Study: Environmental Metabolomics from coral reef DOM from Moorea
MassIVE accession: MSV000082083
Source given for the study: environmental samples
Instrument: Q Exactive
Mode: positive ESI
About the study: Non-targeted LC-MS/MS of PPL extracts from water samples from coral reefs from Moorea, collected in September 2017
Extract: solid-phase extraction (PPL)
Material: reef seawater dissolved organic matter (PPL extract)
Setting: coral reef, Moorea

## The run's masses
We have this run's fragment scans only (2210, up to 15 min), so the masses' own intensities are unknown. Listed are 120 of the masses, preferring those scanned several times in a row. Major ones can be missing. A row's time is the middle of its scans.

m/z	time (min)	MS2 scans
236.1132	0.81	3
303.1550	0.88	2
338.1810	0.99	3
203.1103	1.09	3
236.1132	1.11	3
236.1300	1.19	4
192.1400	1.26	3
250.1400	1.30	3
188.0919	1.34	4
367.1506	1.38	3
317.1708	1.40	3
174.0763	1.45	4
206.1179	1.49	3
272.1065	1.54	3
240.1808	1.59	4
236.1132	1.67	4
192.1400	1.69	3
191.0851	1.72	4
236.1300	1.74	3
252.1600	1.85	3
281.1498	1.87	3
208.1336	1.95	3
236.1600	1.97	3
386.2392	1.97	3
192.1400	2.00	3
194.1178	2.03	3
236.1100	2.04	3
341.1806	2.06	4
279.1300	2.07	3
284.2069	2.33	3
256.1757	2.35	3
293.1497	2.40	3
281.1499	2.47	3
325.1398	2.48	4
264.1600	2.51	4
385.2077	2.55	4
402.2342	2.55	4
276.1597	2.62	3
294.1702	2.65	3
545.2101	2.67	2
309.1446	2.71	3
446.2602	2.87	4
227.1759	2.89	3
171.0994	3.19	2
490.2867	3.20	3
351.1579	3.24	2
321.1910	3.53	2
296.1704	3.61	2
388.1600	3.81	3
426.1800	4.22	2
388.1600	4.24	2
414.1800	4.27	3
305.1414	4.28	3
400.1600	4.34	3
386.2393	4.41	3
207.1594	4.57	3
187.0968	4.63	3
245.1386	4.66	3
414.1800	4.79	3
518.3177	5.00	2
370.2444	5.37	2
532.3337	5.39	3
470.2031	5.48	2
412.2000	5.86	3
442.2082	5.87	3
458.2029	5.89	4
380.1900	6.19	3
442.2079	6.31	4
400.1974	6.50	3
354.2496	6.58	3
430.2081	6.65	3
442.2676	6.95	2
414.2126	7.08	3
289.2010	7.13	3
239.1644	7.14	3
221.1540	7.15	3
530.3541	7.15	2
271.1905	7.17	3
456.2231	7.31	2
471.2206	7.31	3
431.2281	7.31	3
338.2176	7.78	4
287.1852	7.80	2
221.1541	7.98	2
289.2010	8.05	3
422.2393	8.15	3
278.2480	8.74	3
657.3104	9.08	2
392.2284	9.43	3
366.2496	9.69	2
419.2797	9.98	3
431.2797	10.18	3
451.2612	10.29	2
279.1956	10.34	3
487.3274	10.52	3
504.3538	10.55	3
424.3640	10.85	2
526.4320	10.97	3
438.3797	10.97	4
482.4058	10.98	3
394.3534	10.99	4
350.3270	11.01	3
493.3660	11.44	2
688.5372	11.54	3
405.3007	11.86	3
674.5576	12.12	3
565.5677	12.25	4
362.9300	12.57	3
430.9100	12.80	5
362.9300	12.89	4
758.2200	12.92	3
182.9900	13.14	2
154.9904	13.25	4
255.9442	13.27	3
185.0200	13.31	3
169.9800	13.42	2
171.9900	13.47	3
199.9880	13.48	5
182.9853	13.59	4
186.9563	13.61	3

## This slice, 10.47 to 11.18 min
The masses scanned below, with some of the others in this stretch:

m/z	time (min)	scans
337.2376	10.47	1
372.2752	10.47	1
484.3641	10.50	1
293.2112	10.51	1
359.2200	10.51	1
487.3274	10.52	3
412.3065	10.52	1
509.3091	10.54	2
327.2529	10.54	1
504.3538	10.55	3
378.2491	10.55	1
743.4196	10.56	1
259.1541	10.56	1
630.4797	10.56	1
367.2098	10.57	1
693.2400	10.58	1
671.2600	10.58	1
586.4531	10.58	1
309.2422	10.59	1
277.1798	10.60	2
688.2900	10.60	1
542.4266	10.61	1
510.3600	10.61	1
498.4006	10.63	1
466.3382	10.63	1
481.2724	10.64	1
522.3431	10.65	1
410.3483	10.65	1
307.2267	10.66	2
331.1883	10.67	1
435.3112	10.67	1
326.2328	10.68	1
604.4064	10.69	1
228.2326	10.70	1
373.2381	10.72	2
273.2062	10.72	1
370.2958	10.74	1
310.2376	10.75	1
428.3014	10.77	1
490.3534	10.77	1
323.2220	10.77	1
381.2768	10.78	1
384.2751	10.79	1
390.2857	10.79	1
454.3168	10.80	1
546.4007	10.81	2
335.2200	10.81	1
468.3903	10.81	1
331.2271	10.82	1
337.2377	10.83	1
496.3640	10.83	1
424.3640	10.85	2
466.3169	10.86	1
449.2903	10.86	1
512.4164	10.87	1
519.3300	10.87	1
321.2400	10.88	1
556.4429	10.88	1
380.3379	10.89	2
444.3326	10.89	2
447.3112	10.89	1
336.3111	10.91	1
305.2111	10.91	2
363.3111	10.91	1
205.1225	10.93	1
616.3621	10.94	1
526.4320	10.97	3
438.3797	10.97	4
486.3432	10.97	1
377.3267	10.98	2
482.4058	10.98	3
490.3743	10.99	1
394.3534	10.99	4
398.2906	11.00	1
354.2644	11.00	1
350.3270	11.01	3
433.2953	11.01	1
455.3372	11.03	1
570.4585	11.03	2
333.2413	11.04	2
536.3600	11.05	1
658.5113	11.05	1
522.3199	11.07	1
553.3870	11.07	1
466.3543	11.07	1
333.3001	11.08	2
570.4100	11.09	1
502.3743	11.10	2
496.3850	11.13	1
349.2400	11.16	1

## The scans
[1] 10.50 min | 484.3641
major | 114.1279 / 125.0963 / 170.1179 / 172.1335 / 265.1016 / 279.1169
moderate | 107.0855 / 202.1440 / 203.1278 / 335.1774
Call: Ion C27H50NO6+, likely [M+H]+ of C27H49NO6; structure open. Confidence 0.85.
Peak assignments: 203.1278: C10H19O4+; 202.1440: C10H20NO3+; 172.1335: C9H18NO2+; 170.1179: C9H16NO2+; 125.0963: C8H13O+; 114.1279: C7H16N+; 107.0855: C8H11+

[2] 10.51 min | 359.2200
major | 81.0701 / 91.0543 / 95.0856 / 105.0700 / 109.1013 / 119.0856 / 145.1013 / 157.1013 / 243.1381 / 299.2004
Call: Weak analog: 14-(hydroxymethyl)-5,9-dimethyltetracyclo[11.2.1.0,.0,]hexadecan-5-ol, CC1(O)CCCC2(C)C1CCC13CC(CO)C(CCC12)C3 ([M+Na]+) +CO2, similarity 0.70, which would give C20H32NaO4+. Candidate ion formulas, none certain: C20H32NaO4+, score 0.14. Fragments with one fitting formula: 157.1013 C12H13+, 145.1013 C11H13+, 119.0856 C9H11+, 109.1013 C8H13+, 105.0700 C8H9+, 95.0856 C7H11+, 91.0543 C7H7+, 81.0701 C6H9+. Possible markers: 91.0543 (benzyl or tropylium).

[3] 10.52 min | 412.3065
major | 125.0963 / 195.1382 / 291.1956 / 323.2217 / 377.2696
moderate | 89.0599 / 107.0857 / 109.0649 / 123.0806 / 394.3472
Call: Ion C23H42NO5+, likely [M+NH4]+ of C23H38O5; structure open. Confidence 0.78.
Peak assignments: 377.2696: C23H37O4+ (loss of H2O + NH3); 323.2217: C19H31O4+ (loss of C4H11NO); 195.1382: C12H19O2+; 125.0963: C8H13O+; 123.0806: C8H11O+; 109.0649: C7H9O+; 107.0857: C8H11+

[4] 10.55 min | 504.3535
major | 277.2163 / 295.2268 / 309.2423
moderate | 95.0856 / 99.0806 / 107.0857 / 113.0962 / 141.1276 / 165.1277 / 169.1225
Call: Ion C26H50NO8+, likely [M+NH4]+ of C26H46O8; structure open. Confidence 0.86.
Peak assignments: 309.2423: C19H33O3+; 295.2268: C18H31O3+; 277.2163: C18H29O2+; 169.1225: C10H17O2+; 165.1277: C11H17O+; 141.1276: C9H17O+; 113.0962: C7H13O+; 107.0857: C8H11+; 99.0806: C6H11O+; 95.0856: C7H11+

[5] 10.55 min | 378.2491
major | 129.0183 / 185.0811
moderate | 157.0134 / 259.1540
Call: C18H32O7, seen as [M+NH4]+. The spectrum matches Tributyl citrate, CCCCOC(=O)CC(O)(CC(=O)OCCCC)C(=O)OCCCC (MSI level 2). Belongs to Organic acids and derivatives > Carboxylic acids and derivatives.
Peak assignments: 259.1540: C13H23O5+; 185.0811: C9H13O4+; 157.0134: C6H5O5+; 129.0183: C5H5O4+

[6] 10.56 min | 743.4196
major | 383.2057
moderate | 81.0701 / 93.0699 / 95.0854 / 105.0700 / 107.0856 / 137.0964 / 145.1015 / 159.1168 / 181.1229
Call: Elutes with scan 5, and together they fit one molecule, C18H32O7, as [M+NH4]+ there and [2M+Na]+ here. Tentatively Tributyl citrate, CCCCOC(=O)CC(O)(CC(=O)OCCCC)C(=O)OCCCC (C18H32O7, [2M+Na]+). Another ion of the same compound would help confirm this. Confidence 0.62.
Peak assignments: 383.2057: C18H32NaO7+; 181.1229: C11H17O2+; 159.1168: C12H15+; 145.1015: C11H13+; 137.0964: C9H13O+; 107.0856: C8H11+; 105.0700: C8H9+; 95.0854: C7H11+; 93.0699: C7H9+; 81.0701: C6H9+

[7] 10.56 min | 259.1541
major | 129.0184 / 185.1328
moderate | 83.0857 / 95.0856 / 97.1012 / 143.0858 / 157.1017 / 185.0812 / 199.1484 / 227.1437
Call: Ion C13H23O5+, likely [M+H]+ of C13H22O5; structure open. Confidence 0.88.
Candidates for C13H22O5 [M+H]+, with the chance of each: dibutyl 2-acetylpropanedioate, CCCCOC(=O)C(C(C)=O)C(=O)OCCCC: 0.10; dibutyl 3-oxopentanedioate, CCCCOC(=O)CC(=O)CC(=O)OCCCC: 0.04; other: 0.86
Peak assignments: 185.0812: C9H13O4+ (loss of C4H10O); 157.1017: C12H13+; 143.0858: C11H11+; 129.0184: C5H5O4+; 97.1012: C7H13+; 95.0856: C7H11+; 83.0857: C6H11+

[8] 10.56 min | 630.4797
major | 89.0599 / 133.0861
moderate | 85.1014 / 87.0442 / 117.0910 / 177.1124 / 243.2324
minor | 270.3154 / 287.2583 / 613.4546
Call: Tentatively CCCCCCCCCCCOCCOCCOCCOCCOCCOCCOCCOCCOCCOCCO or a related isomer (C31H64O11, [M+NH4]+). Confidence 0.58. Class: Organooxygen compounds.
Peak assignments: 613.4546: C31H65O11+ (loss of NH3); 287.2583: C17H35O3+; 270.3154: C18H40N+; 243.2324: C15H31O2+; 177.1124: C8H17O4+; 133.0861: C6H13O3+; 117.0910: C6H13O2+; 89.0599: C4H9O2+; 87.0442: C4H7O2+; 85.1014: C6H13+

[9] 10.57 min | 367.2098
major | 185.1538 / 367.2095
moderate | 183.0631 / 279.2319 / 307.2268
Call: Ion C18H32NaO6+, likely [M+Na]+ of C18H32O6; structure open. A better scan would help confirm this. Confidence 0.80.
Peak assignments: 367.2095: C18H32NaO6+ precursor; 185.1538: C11H21O2+; 183.0631: C7H12NaO4+

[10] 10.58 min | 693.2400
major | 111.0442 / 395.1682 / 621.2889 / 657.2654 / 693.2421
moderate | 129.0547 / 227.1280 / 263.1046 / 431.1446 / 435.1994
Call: Fragments with one fitting formula: 129.0547 C6H9O3+, 111.0442 C6H7O2+.

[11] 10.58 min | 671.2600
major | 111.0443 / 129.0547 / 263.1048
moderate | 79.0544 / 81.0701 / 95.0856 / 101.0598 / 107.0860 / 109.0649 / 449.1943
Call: Candidate ion formulas, none certain: C28H49O14P2+, score 0.20; C33H45NaO11P+, score 0.13. Fragments with one fitting formula: 129.0547 C6H9O3+, 111.0443 C6H7O2+, 109.0649 C7H9O+, 107.0860 C8H11+, 101.0598 C5H9O2+, 95.0856 C7H11+, 81.0701 C6H9+, 79.0544 C6H7+.

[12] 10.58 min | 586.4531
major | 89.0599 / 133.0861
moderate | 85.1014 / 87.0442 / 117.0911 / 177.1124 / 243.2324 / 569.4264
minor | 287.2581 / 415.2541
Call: Tentatively CCCCCCCCCCCOCCOCCOCCOCCOCCOCCOCCOCCOCCO or a related isomer (C29H60O10, [M+NH4]+). Confidence 0.60. Class: Organooxygen compounds.
Peak assignments: 569.4264: C29H61O10+ (loss of NH3); 415.2541: C18H39O10+; 287.2581: C17H35O3+; 243.2324: C15H31O2+; 177.1124: C8H17O4+; 133.0861: C6H13O3+; 117.0911: C6H13O2+; 89.0599: C4H9O2+; 87.0442: C4H7O2+; 85.1014: C6H13+

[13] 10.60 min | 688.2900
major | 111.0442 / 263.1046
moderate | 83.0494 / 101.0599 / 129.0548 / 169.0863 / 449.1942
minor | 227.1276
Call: Fragments with one fitting formula: 169.0863 C9H13O3+, 129.0548 C6H9O3+, 111.0442 C6H7O2+, 101.0599 C5H9O2+, 83.0494 C5H7O+.

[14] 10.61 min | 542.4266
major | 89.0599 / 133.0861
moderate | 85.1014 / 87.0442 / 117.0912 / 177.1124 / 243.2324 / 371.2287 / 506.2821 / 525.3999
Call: Tentatively CCCCCCCCCCCOCCOCCOCCOCCOCCOCCOCCOCCO or a related isomer (C27H56O9, [M+NH4]+). Confidence 0.52.
Peak assignments: 525.3999: C27H57O9+ (loss of NH3); 371.2287: C16H35O9+; 243.2324: C15H31O2+; 177.1124: C8H17O4+; 133.0861: C6H13O3+; 117.0912: C6H13O2+; 89.0599: C4H9O2+; 87.0442: C4H7O2+; 85.1014: C6H13+

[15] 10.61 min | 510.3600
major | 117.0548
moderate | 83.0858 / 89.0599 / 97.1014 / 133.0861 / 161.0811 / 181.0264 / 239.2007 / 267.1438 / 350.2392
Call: Fragments with one fitting formula: 161.0811 C7H13O4+, 133.0861 C6H13O3+, 117.0548 C5H9O3+, 97.1014 C7H13+, 89.0599 C4H9O2+, 83.0858 C6H11+. Possible markers: 133.0861 (polyethylene glycol unit), 89.0599 (polyethylene glycol unit).

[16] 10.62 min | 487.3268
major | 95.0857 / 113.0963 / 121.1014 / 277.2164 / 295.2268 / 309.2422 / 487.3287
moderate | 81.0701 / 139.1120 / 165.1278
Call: Appears at about the same time as scan 4, and together they fit one molecule, C26H46O8, as [M+NH4]+ there and [M+H]+ here. That would make the ion C26H47O8+.
Peak assignments: 487.3287: C26H47O8+ precursor; 309.2422: C19H33O3+; 295.2268: C18H31O3+; 277.2164: C18H29O2+; 165.1278: C11H17O+; 139.1120: C9H15O+; 121.1014: C9H13+; 113.0963: C7H13O+; 95.0857: C7H11+; 81.0701: C6H9+

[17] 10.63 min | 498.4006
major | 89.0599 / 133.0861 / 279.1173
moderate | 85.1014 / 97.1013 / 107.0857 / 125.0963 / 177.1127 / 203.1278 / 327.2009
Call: Tentatively CCCCCCCCCCCOCCOCCOCCOCCOCCOCCOCCO or a related isomer (C25H52O8, [M+NH4]+). Confidence 0.51. Class: Organooxygen compounds.
Candidates for C25H52O8 [M+NH4]+, with the chance of each: CCCCCCCCCCCOCCOCCOCCOCCOCCOCCOCCO: 0.27; other: 0.73
Peak assignments: 327.2009: C14H31O8+; 203.1278: C10H19O4+; 177.1127: C8H17O4+; 133.0861: C6H13O3+; 125.0963: C8H13O+; 107.0857: C8H11+; 97.1013: C7H13+; 89.0599: C4H9O2+; 85.1014: C6H13+

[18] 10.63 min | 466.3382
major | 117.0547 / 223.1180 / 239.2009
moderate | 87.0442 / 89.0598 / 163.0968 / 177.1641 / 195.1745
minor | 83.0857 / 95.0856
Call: Ion C23H48NO8+, likely [M+NH4]+ of C23H44O8; structure open. Confidence 0.99.
Peak assignments: 239.2009: C15H27O2+; 223.1180: C9H19O6+; 195.1745: C13H23O+; 177.1641: C13H21+; 163.0968: C7H15O4+; 117.0547: C5H9O3+; 95.0856: C7H11+; 89.0598: C4H9O2+; 87.0442: C4H7O2+; 83.0857: C6H11+

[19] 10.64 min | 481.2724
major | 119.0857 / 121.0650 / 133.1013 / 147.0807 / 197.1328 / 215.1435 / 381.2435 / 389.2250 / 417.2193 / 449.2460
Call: Ion formula probably C25H41N2O5S+. Another ion of the same compound would help confirm this. Confidence 0.57.
Peak assignments: 449.2460: C24H37N2O4S+ (loss of CH4O); 389.2250: C22H33N2O2S+ (loss of C3H8O3); 215.1435: C15H19O+; 197.1328: C15H17+; 147.0807: C10H11O+; 133.1013: C10H13+; 121.0650: C8H9O+; 119.0857: C9H11+

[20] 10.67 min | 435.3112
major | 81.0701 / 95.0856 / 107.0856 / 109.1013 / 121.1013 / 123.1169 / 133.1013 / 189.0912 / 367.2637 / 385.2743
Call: The ion is C26H43O5+. Confidence 1.00.
Peak assignments: 385.2743: C25H37O3+; 367.2637: C25H35O2+; 189.0912: C12H13O2+; 133.1013: C10H13+; 123.1169: C9H15+; 121.1013: C9H13+; 109.1013: C8H13+; 107.0856: C8H11+; 95.0856: C7H11+; 81.0701: C6H9+

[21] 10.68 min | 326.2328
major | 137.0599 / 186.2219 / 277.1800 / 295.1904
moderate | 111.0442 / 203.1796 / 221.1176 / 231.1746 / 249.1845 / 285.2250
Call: The ion is C18H32NO4+. Confidence 1.00.
Peak assignments: 295.1904: C17H27O4+ (loss of CH5N); 277.1800: C17H25O3+; 249.1845: C16H25O2+ (loss of C2H7NO2); 231.1746: C16H23O+; 203.1796: C15H23+; 186.2219: C12H28N+; 137.0599: C8H9O2+; 111.0442: C6H7O2+

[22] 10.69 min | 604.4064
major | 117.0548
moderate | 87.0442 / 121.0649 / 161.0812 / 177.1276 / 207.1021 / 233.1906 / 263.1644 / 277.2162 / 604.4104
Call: Ion C31H58NO10+, likely [M+NH4]+ of C31H54O10; structure open. Confidence 0.96. Class: Benzene and substituted derivatives.
Candidates for C31H54O10 [M+NH4]+, with the chance of each: COC(=O)COCCOCCOCCOCCOCCOCCOCCOc1ccc(C(C)(C)CC(C)(C)C)cc1 (in silico): 0.17; CCCCCCCCc1ccc(OCCOCCOCCOCCOCCOCCOCCOCC(=O)OC)cc1: 0.10; other: 0.73
Peak assignments: 604.4104: C31H58NO10+ precursor; 277.2162: C18H29O2+; 263.1644: C16H23O3+; 233.1906: C16H25O+; 207.1021: C12H15O3+; 177.1276: C12H17O+; 161.0812: C7H13O4+; 121.0649: C8H9O+; 117.0548: C5H9O3+; 87.0442: C4H7O2+

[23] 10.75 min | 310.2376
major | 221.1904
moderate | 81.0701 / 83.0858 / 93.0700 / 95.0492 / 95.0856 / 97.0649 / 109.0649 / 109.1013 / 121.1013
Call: Ion formula probably C18H32NO3+. Confidence 0.84.
Peak assignments: 221.1904: C15H25O+ (loss of C3H7NO2); 121.1013: C9H13+; 109.1013: C8H13+; 109.0649: C7H9O+; 97.0649: C6H9O+; 95.0856: C7H11+; 95.0492: C6H7O+; 93.0700: C7H9+; 83.0858: C6H11+; 81.0701: C6H9+

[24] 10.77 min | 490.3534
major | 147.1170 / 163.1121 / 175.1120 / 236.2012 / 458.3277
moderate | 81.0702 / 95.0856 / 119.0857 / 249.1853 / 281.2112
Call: The ion is C29H48NO5+. Confidence 0.99.
Peak assignments: 458.3277: C28H44NO4+ (loss of CH4O); 281.2112: C17H29O3+; 249.1853: C16H25O2+; 236.2012: C15H26NO+; 175.1120: C12H15O+; 163.1121: C11H15O+; 147.1170: C11H15+; 119.0857: C9H11+; 95.0856: C7H11+; 81.0702: C6H9+

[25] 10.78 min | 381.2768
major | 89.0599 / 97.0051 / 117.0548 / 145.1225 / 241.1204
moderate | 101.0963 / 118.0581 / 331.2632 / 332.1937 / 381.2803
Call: Candidate ion formulas, none certain: C19H42O5P+, score 0.12. Fragments with one fitting formula: 145.1225 C8H17O2+, 117.0548 C5H9O3+, 101.0963 C6H13O+, 89.0599 C4H9O2+. Possible markers: 89.0599 (polyethylene glycol unit).

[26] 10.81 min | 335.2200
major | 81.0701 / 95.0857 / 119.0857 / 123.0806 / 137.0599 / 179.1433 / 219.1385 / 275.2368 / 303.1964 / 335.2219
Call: Fragments with one fitting formula: 137.0599 C8H9O2+, 123.0806 C8H11O+, 119.0857 C9H11+, 95.0857 C7H11+, 81.0701 C6H9+.

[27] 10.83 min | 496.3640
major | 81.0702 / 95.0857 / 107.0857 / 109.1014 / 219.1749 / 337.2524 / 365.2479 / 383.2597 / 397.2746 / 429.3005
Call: Ion C28H50NO6+, likely [M+NH4]+ of C28H46O6; structure open. Confidence 0.99. Class: Prenol lipids.
Peak assignments: 429.3005: C27H41O4+; 397.2746: C26H37O3+; 383.2597: C25H35O3+; 365.2479: C25H33O2+; 219.1749: C15H23O+; 109.1014: C8H13+; 107.0857: C8H11+; 95.0857: C7H11+; 81.0702: C6H9+

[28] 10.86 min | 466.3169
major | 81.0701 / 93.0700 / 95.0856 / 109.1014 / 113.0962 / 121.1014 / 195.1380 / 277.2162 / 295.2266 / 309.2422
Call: The ion is C26H44NO6+. Confidence 0.95.
Peak assignments: 309.2422: C19H33O3+; 295.2266: C18H31O3+; 277.2162: C18H29O2+; 195.1380: C12H19O2+; 121.1014: C9H13+; 113.0962: C7H13O+; 109.1014: C8H13+; 95.0856: C7H11+; 93.0700: C7H9+; 81.0701: C6H9+

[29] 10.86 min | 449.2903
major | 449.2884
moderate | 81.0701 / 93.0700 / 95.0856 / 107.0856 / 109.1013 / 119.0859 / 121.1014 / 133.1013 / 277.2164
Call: The ion is C26H41O6+. Confidence 0.91.
Peak assignments: 449.2884: C26H41O6+ precursor; 277.2164: C18H29O2+; 133.1013: C10H13+; 121.1014: C9H13+; 119.0859: C9H11+; 109.1013: C8H13+; 107.0856: C8H11+; 95.0856: C7H11+; 93.0700: C7H9+; 81.0701: C6H9+

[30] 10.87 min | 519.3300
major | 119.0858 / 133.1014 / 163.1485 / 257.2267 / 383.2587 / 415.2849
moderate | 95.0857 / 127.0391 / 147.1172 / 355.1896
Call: Candidate ion formulas, none certain: C28H48NaO7+, score 0.21. Fragments with one fitting formula: 163.1485 C12H19+, 147.1172 C11H15+, 133.1014 C10H13+, 127.0391 C6H7O3+, 119.0858 C9H11+, 95.0857 C7H11+.

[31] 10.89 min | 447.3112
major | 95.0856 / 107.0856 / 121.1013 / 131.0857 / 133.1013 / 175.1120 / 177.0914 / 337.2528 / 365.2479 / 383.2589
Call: The ion is C27H43O5+. Confidence 1.00. Class: Prenol lipids.
Peak assignments: 383.2589: C25H35O3+; 365.2479: C25H33O2+; 337.2528: C24H33O+; 177.0914: C11H13O2+; 175.1120: C12H15O+; 133.1013: C10H13+; 131.0857: C10H11+; 121.1013: C9H13+; 107.0856: C8H11+; 95.0856: C7H11+

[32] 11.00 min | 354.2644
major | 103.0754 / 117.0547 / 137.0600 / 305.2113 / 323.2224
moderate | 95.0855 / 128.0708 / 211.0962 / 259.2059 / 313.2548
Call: The ion is C20H36NO4+. Confidence 1.00.
Peak assignments: 323.2224: C19H31O4+ (loss of CH5N); 305.2113: C19H29O3+; 259.2059: C18H27O+; 211.0962: C11H15O4+; 137.0600: C8H9O2+; 117.0547: C5H9O3+; 103.0754: C5H11O2+; 95.0855: C7H11+

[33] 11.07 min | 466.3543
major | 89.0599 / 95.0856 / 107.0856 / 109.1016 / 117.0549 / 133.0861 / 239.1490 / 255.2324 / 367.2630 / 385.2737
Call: The ion is C27H48NO5+. A better scan would help confirm this. Confidence 0.91.
Peak assignments: 385.2737: C25H37O3+; 367.2630: C25H35O2+; 255.2324: C16H31O2+; 117.0549: C5H9O3+; 109.1016: C8H13+; 107.0856: C8H11+; 95.0856: C7H11+

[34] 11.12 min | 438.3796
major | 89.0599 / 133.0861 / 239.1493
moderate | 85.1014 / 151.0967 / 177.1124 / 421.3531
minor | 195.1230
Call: Ion C23H52NO6+, likely [M+NH4]+ of C23H48O6; structure open. Confidence 0.99. Class: Organooxygen compounds.
Peak assignments: 421.3531: C23H49O6+ (loss of NH3); 239.1493: C10H23O6+; 195.1230: C8H19O5+; 151.0967: C6H15O4+; 85.1014: C6H13+

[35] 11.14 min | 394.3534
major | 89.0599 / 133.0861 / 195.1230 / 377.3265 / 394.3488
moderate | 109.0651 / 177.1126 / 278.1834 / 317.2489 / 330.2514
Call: Ion C21H48NO5+, likely [M+NH4]+ of C21H44O5; structure open. Confidence 0.90. Class: Organooxygen compounds.
Candidates for C21H44O5 [M+NH4]+, with the chance of each: 2-[2-[2-(2-tridecoxyethoxy)ethoxy]ethoxy]ethanol, CCCCCCCCCCCCCOCCOCCOCCOCCO: 0.13; 2-[2-[2-(2-tridecan-7-yloxyethoxy)ethoxy]ethoxy]ethanol, CCCCCCC(CCCCCC)OCCOCCOCCOCCO: 0.06; CCCCCCCCCCCC(C)OCCOCCOCCOCCO (in silico): 0.04; other: 0.77
Peak assignments: 394.3488: C21H48NO5+ precursor; 377.3265: C21H45O5+ (loss of NH3); 195.1230: C8H19O5+; 109.0651: C7H9O+

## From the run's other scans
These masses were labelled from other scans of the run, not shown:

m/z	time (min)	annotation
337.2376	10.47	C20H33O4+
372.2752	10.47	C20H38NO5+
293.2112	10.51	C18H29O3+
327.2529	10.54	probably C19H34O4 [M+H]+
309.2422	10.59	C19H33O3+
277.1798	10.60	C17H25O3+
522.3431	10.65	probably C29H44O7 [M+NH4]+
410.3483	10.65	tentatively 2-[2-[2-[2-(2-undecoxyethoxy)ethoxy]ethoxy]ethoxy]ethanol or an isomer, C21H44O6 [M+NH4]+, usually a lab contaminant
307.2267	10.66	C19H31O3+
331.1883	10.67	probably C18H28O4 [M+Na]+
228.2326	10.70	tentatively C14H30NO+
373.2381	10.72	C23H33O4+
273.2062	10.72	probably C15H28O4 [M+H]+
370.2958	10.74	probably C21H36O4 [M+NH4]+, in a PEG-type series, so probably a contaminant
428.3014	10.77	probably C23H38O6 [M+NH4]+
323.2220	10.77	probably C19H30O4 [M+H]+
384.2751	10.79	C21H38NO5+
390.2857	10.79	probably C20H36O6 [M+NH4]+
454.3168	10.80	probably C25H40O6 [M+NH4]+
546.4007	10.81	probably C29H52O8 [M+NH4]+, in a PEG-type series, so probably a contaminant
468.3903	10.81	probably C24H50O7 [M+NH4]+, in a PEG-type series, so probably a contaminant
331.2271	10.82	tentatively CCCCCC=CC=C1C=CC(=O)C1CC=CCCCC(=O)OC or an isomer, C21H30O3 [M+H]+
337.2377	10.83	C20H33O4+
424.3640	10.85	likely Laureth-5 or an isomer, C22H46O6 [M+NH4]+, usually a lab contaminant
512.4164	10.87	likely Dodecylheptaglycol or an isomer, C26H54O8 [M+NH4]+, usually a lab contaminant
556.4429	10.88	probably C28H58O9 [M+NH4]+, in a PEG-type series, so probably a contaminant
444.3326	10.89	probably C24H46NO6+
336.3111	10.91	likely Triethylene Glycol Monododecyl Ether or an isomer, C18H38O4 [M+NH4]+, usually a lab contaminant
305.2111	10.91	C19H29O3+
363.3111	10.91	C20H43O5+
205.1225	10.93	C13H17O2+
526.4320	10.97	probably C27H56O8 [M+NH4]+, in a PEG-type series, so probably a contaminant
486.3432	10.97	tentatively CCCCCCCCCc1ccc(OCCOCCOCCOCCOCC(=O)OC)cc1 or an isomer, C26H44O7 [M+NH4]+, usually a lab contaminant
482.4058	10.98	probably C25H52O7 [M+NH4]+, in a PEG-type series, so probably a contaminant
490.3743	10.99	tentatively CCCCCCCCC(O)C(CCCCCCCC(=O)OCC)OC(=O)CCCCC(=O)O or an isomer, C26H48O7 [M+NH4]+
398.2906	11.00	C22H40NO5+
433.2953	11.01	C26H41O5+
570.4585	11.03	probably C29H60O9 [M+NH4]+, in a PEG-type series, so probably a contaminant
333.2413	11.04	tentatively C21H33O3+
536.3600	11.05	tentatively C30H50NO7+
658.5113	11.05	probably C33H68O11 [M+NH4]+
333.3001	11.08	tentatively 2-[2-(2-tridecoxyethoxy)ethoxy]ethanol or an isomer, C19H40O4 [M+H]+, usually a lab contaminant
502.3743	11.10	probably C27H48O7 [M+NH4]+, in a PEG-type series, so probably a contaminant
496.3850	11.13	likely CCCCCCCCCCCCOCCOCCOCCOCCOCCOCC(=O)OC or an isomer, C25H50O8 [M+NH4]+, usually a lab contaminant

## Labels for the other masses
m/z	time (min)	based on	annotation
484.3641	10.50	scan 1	probably C27H49NO6 [M+H]+
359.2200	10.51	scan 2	no label
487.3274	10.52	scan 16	probably C26H46O8 [M+H]+
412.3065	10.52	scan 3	probably C23H38O5 [M+NH4]+
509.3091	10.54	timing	probably [M+Na]+ of the molecule that gives 487.3274 (C26H46O8)
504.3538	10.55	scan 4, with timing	probably [M+NH4]+ of the molecule that gives 487.3274 (C26H46O8)
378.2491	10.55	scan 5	putatively Tributyl citrate, C18H32O7 [M+NH4]+, usually a lab contaminant
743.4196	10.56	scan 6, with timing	probably [2M+Na]+ of the molecule that gives 378.2491 (putatively Tributyl citrate), usually a lab contaminant
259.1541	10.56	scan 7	probably C13H22O5 [M+H]+
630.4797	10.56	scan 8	tentatively CCCCCCCCCCCOCCOCCOCCOCCOCCOCCOCCOCCOCCOCCO or an isomer, C31H64O11 [M+NH4]+, usually a lab contaminant
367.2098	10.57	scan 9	probably C18H32O6 [M+Na]+
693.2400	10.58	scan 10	no label
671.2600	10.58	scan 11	no label
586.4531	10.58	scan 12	tentatively CCCCCCCCCCCOCCOCCOCCOCCOCCOCCOCCOCCOCCO or an isomer, C29H60O10 [M+NH4]+, usually a lab contaminant
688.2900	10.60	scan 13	no label
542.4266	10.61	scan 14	tentatively CCCCCCCCCCCOCCOCCOCCOCCOCCOCCOCCOCCO or an isomer, C27H56O9 [M+NH4]+, usually a lab contaminant
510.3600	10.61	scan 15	no label
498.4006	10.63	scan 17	tentatively CCCCCCCCCCCOCCOCCOCCOCCOCCOCCOCCO or an isomer, C25H52O8 [M+NH4]+, usually a lab contaminant
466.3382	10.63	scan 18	probably C23H44O8 [M+NH4]+
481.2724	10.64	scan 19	tentatively C25H41N2O5S+
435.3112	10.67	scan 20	C26H43O5+
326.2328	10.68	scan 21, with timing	probably [M+NH4]+ of the molecule that gives 331.1883 (C18H28O4)
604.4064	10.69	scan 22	probably C31H54O10 [M+NH4]+
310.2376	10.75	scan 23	tentatively C18H32NO3+
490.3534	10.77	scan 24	C29H48NO5+
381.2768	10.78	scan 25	no label
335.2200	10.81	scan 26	no label
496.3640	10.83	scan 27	probably C28H46O6 [M+NH4]+
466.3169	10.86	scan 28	C26H44NO6+
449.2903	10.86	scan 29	C26H41O6+
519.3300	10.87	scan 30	no label
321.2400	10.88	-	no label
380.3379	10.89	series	likely an ethoxylated polymer, in a series 44.026 Da apart in neutral mass
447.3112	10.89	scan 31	C27H43O5+
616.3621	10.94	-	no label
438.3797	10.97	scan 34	probably C23H48O6 [M+NH4]+, in a PEG-type series, so probably a contaminant
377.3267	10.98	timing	probably [M+H]+ of the molecule that gives 394.3534 (C21H44O5), in a PEG-type series, so probably a contaminant
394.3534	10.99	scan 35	probably C21H44O5 [M+NH4]+, in a PEG-type series, so probably a contaminant
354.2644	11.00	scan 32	C20H36NO4+
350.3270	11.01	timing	probably [M+NH4]+ of the molecule that gives 333.3001 (tentatively 2-[2-(2-tridecoxyethoxy)ethoxy]ethanol or an isomer), usually a lab contaminant
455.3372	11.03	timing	probably [M+H-H2O]+ of the molecule that gives 490.3743 (C26H48O7)
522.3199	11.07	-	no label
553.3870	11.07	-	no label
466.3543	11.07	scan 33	probably C27H48NO5+
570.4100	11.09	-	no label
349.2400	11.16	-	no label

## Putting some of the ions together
- At 10.52 min, 3 masses probably come from one molecule, C26H46O8: 487.3274 [M+H]+, 509.3091 [M+Na]+ and 504.3538 [M+NH4]+.
- At 10.55 min, 2 masses probably come from one molecule, putatively Tributyl citrate (C18H32O7), usually a lab contaminant: 378.2491 [M+NH4]+ and 743.4196 [2M+Na]+.
- At 10.67 min, 2 masses probably come from one molecule, C18H28O4: 331.1883 [M+Na]+ and 326.2328 [M+NH4]+.
- At 10.99 min, 2 masses probably come from one molecule, tentatively CCCCCCCCC(O)C(CCCCCCCC(=O)OCC)OC(=O)CCCCC(=O)O or an isomer (C26H48O7): 490.3743 [M+NH4]+ and 455.3372 [M+H-H2O]+.
- At 10.99 min, 2 masses probably come from one molecule, C21H44O5, in a PEG-type series, so probably a contaminant: 394.3534 [M+NH4]+ and 377.3267 [M+H]+.
- At 11.08 min, 2 masses probably come from one molecule, tentatively 2-[2-(2-tridecoxyethoxy)ethoxy]ethanol or an isomer (C19H40O4), usually a lab contaminant: 333.3001 [M+H]+ and 350.3270 [M+NH4]+.